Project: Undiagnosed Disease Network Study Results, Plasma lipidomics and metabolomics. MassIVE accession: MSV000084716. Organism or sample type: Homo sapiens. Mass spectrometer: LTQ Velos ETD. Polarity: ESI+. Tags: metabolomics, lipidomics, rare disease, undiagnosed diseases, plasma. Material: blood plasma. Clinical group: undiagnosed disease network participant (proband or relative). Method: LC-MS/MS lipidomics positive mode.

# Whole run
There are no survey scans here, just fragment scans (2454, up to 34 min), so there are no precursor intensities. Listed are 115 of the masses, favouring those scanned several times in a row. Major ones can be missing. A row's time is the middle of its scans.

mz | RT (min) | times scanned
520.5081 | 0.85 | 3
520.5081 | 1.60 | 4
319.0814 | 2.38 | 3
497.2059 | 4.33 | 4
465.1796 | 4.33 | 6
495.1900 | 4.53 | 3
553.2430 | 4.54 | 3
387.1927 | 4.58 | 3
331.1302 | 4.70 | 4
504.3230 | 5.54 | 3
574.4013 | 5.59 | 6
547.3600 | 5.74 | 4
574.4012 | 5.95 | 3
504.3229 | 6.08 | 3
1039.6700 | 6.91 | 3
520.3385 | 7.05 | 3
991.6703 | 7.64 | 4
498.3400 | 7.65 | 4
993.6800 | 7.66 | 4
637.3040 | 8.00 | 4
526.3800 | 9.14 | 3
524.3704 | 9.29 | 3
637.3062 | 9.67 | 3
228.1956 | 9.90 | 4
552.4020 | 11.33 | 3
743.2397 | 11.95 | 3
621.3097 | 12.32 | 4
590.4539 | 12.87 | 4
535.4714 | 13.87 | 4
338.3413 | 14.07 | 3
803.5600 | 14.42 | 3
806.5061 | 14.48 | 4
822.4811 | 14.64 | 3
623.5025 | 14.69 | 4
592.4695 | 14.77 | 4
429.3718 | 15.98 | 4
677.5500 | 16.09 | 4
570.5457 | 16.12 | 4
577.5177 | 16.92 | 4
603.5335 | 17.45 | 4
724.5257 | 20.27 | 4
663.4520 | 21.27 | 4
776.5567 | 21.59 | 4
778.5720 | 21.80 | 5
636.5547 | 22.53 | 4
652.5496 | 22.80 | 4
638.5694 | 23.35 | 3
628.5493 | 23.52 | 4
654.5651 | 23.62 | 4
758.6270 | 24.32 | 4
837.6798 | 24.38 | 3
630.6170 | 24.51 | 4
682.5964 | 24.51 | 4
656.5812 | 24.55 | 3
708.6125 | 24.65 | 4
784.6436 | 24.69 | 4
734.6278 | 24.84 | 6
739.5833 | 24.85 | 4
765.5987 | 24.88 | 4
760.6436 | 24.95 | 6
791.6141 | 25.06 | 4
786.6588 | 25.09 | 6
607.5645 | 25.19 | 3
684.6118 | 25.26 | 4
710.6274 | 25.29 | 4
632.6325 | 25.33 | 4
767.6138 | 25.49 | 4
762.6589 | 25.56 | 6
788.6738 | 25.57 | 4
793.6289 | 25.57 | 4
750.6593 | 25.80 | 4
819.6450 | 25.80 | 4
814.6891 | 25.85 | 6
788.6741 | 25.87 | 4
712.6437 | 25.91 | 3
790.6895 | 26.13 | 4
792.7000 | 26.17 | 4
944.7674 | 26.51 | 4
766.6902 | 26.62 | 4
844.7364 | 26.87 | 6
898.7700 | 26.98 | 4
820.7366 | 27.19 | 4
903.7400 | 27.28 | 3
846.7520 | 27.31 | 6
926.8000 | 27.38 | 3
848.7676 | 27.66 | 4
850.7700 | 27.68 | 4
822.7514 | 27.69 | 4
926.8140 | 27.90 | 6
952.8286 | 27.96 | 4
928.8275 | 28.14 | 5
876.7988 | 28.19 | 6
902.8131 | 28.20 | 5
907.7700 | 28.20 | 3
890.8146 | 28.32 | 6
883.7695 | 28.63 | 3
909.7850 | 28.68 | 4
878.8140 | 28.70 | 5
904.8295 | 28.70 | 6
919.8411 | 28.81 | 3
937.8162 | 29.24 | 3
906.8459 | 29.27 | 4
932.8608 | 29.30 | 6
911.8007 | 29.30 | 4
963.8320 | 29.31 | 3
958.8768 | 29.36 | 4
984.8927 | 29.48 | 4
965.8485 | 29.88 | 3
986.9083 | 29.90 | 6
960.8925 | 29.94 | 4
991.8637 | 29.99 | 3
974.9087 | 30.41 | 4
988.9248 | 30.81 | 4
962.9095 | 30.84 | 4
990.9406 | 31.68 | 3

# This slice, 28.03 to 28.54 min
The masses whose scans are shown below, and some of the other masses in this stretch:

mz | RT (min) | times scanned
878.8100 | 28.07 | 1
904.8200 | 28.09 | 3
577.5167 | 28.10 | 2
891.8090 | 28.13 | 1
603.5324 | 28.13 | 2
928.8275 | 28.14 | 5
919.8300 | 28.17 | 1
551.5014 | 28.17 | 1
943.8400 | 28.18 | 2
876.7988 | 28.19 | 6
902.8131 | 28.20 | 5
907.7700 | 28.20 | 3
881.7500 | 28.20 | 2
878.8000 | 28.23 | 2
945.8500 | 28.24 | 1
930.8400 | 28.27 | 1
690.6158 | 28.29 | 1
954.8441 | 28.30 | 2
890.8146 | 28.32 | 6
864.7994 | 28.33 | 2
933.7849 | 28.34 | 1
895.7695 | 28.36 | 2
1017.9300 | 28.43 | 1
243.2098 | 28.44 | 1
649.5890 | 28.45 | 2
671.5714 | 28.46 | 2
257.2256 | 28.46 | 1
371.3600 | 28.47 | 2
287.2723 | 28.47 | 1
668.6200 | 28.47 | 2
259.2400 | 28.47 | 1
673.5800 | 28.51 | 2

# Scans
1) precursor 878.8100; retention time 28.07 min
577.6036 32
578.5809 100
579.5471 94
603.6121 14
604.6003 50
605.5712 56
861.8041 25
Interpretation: Tentative composition C55H106NO6+. What was isolated is the M+2 isotope of that ion.

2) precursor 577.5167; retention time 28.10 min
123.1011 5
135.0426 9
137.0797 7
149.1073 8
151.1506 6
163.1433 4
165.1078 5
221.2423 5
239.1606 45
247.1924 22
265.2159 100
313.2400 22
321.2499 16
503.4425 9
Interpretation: Tentative composition C37H69O4+. This scan alone may not settle the call.

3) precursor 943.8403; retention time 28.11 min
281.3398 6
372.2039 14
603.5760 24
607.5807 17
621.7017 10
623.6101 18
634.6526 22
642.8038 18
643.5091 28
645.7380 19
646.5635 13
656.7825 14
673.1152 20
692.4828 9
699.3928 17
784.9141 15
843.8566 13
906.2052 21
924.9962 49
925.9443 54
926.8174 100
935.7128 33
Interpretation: Tentative composition C59H111N2O6+. Another ion of the same compound would help confirm this.

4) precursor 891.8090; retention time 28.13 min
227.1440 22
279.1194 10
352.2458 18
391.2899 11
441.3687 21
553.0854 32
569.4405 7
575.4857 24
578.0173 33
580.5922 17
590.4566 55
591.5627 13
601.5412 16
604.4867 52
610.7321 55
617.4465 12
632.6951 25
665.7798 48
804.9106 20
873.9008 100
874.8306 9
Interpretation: Tentative composition C55H107N2O6+. Another ion of the same compound would help confirm this.

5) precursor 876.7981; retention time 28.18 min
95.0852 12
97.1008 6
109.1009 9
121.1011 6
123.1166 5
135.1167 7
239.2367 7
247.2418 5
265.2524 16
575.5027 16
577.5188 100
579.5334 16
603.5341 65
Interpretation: [M+NH4]+ of TG 52:2, C55H102O6 (rule-based lipid annotation).
Assigned peaks: 95.0852: C7H11+; 97.1008: C7H13+; 109.1009: C8H13+; 121.1011: C9H13+; 123.1166: C9H15+; 135.1167: C10H15+; 239.2367: C16H31O+; 247.2418: C18H31+; 265.2524: C18H33O+; 575.5027: C37H67O4+; 577.5188: C37H69O4+; 579.5334: C37H71O4+; 603.5341: C39H71O4+

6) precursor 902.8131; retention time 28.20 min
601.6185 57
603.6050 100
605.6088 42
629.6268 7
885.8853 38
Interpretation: The ion is C57H108NO6+. This scan alone may not settle the call. Estimated probability 0.96.
Assigned peaks: 603.6050: C41H79O2+

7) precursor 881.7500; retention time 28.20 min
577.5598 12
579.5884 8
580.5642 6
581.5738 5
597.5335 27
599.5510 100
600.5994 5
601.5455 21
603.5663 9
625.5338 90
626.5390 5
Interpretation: The ion is C55H102NaO6+. This scan alone may not settle the call.

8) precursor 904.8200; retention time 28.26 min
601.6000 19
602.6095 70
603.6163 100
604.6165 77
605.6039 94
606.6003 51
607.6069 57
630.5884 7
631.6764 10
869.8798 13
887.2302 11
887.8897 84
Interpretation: Tentative composition C57H108NO6+. What was isolated is the M+2 isotope of that ion.

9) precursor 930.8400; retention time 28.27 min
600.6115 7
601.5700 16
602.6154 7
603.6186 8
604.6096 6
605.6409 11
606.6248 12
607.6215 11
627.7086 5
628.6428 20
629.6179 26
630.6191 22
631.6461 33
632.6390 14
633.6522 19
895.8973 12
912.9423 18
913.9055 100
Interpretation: Tentative composition C59H110NO6+. What was isolated is the M+2 isotope of that ion.

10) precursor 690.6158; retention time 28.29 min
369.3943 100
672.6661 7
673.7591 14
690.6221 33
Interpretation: Tentative composition C47H80NO2+. This scan alone may not settle the call. Estimated probability 0.71.

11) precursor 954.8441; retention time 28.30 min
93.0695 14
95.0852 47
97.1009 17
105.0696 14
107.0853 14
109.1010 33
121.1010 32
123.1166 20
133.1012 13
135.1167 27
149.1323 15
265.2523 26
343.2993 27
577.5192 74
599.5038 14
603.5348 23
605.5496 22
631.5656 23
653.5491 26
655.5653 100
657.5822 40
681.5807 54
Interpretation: Level 3: TG 58:5 | C61H108O6 | [M+NH4]+. Sum composition; the individual chains are not resolved.
Assigned peaks: 93.0695: C7H9+; 95.0852: C7H11+; 97.1009: C7H13+; 105.0696: C8H9+; 107.0853: C8H11+; 109.1010: C8H13+; 121.1010: C9H13+; 123.1166: C9H15+; 133.1012: C10H13+; 135.1167: C10H15+; 149.1323: C11H17+; 265.2523: C18H33O+; 343.2993: C24H39O+; 577.5192: C37H69O4+; 599.5038: C39H67O4+; 603.5348: C39H71O4+; 605.5496: C39H73O4+; 631.5656: C41H75O4+; 653.5491: C43H73O4+; 655.5653: C43H75O4+; 657.5822: C43H77O4+; 681.5807: C45H77O4+

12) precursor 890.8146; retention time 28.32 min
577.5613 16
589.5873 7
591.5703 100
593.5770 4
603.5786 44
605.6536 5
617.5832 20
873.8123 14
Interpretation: Tentative composition C56H108NO6+.
Assigned peaks: 591.5703: C39H75O3+; 617.5832: C41H77O3+; 873.8123: C56H107NO5+•

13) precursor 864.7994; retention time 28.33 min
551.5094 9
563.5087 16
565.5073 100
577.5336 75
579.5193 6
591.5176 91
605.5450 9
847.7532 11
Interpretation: Tentative composition C54H106NO6+. This scan alone may not settle the call.

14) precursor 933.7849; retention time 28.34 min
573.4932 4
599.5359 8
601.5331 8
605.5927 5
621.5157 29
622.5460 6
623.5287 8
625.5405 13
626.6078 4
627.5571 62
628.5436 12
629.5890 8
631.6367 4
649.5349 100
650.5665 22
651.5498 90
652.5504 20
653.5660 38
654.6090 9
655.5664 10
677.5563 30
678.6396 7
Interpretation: Tentative composition C59H106NaO6+.
Assigned peaks: 599.5359: C38H72NaO3+; 601.5331: C41H70NaO+; 625.5405: C38H73O6+; 627.5571: C38H75O6+; 628.5436: C41H72O4+•; 629.5890: C42H77O3+; 649.5349: C38H74NaO6+; 651.5498: C38H76NaO6+; 653.5660: C38H78NaO6+; 655.5664: C43H75O4+

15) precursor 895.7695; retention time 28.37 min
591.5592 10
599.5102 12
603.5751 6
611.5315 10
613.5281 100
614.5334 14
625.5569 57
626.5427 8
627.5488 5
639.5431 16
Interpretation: The ion is C56H104NaO6+. This scan alone may not settle the call.

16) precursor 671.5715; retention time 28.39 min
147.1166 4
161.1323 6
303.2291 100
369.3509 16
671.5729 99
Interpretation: C45H76O2, [M+Na]+: CE 18:2 or an isomer (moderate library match).
Assigned peaks: 161.1323: C12H17+; 303.2291: C18H32NaO2+; 369.3509: C27H45+; 671.5729: C45H76NaO2+ precursor

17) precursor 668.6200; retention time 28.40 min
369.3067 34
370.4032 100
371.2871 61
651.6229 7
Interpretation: Tentative composition C41H82NO5+. This scan alone may not settle the call. Estimated probability 0.57.
Assigned peaks: 370.4032: C24H52NO+

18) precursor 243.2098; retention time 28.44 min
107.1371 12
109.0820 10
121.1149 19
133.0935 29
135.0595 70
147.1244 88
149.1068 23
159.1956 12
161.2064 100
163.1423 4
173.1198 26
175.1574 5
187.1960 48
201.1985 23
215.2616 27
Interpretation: The ion is C18H27+. This scan alone may not settle the call. Some main peaks are unassigned, so the spectrum may be mixed.

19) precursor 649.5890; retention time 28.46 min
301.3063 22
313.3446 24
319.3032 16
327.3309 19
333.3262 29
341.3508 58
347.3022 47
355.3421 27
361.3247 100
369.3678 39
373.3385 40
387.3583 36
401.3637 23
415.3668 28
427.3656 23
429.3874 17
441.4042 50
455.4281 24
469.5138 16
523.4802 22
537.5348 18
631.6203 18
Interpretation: Comes out with scan 16, and together they fit one molecule, C45H76O2, as [M+Na]+ there and [M+H]+ here. So this ion is probably C45H77O2+.

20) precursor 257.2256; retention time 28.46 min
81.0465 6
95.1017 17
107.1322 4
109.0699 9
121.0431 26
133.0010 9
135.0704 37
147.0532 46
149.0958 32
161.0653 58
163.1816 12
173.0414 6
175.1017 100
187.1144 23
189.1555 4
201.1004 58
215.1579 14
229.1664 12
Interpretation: The ion is C19H29+. This scan alone may not settle the call. Some main peaks are unassigned, so the spectrum may be mixed.

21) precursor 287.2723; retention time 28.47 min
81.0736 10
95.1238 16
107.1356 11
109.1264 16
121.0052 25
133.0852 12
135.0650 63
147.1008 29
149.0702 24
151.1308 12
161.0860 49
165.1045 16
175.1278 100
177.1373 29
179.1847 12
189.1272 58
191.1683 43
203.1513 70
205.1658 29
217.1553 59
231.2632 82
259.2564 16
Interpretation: The ion is C21H35+. This scan alone may not settle the call. Some main peaks are unassigned, so the spectrum may be mixed.

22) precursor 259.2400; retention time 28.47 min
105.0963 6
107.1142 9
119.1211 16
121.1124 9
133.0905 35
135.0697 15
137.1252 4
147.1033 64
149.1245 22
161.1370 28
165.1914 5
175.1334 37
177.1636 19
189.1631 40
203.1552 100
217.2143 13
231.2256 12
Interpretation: Tentative composition C19H31+. This scan alone may not settle the call. Some main peaks are unassigned, so the spectrum may be mixed.

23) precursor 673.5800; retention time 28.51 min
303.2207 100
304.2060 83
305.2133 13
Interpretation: Tentative composition C45H76NaO2+. What was isolated is the M+2 isotope of that ion.

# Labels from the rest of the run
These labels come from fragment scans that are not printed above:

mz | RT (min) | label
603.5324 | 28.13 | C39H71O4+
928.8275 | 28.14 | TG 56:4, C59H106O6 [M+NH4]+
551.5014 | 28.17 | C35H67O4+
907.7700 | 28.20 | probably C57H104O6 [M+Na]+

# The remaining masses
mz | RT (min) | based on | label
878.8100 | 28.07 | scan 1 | perhaps an isotope peak of C55H106NO6+
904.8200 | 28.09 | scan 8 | perhaps an isotope peak of C57H108NO6+
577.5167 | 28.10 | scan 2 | tentatively C37H69O4+
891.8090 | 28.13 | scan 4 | tentatively C55H107N2O6+
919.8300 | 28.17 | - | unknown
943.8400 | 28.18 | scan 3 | tentatively C59H111N2O6+
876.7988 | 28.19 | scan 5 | TG 52:2, C55H102O6 [M+NH4]+
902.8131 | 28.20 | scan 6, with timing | probably [M+NH4]+ of the molecule that gives 907.7700 (C57H104O6)
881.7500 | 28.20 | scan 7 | probably C55H102NaO6+
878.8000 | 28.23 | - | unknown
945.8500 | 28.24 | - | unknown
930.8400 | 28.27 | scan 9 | perhaps an isotope peak of C59H110NO6+
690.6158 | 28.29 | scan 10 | tentatively C47H80NO2+
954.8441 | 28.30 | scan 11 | TG 58:5, C61H108O6 [M+NH4]+
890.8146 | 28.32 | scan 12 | tentatively C56H108NO6+
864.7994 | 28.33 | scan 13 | tentatively C54H106NO6+
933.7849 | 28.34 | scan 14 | tentatively C59H106NaO6+
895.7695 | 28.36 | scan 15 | probably C56H104NaO6+
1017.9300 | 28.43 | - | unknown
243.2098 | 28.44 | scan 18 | probably C18H27+ (the spectrum may be mixed)
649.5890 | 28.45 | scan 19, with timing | probably [M+H]+ of the molecule that gives 671.5714 (tentatively CE 18:2 or an isomer)
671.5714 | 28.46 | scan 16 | tentatively CE 18:2 or an isomer, C45H76O2 [M+Na]+
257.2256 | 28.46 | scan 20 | probably C19H29+ (the spectrum may be mixed)
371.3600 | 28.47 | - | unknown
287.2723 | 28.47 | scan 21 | probably C21H35+ (the spectrum may be mixed)
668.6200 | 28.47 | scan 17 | tentatively C41H82NO5+
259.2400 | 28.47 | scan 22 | tentatively C19H31+ (the spectrum may be mixed)
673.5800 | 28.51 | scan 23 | perhaps an isotope peak of C45H76NaO2+

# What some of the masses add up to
- At 28.20 min, 2 masses probably come from one molecule, C57H104O6: 907.7700 [M+Na]+ and 902.8131 [M+NH4]+.
- At 28.46 min, 2 masses probably come from one molecule, tentatively CE 18:2 or an isomer (C45H76O2): 671.5714 [M+Na]+ and 649.5890 [M+H]+.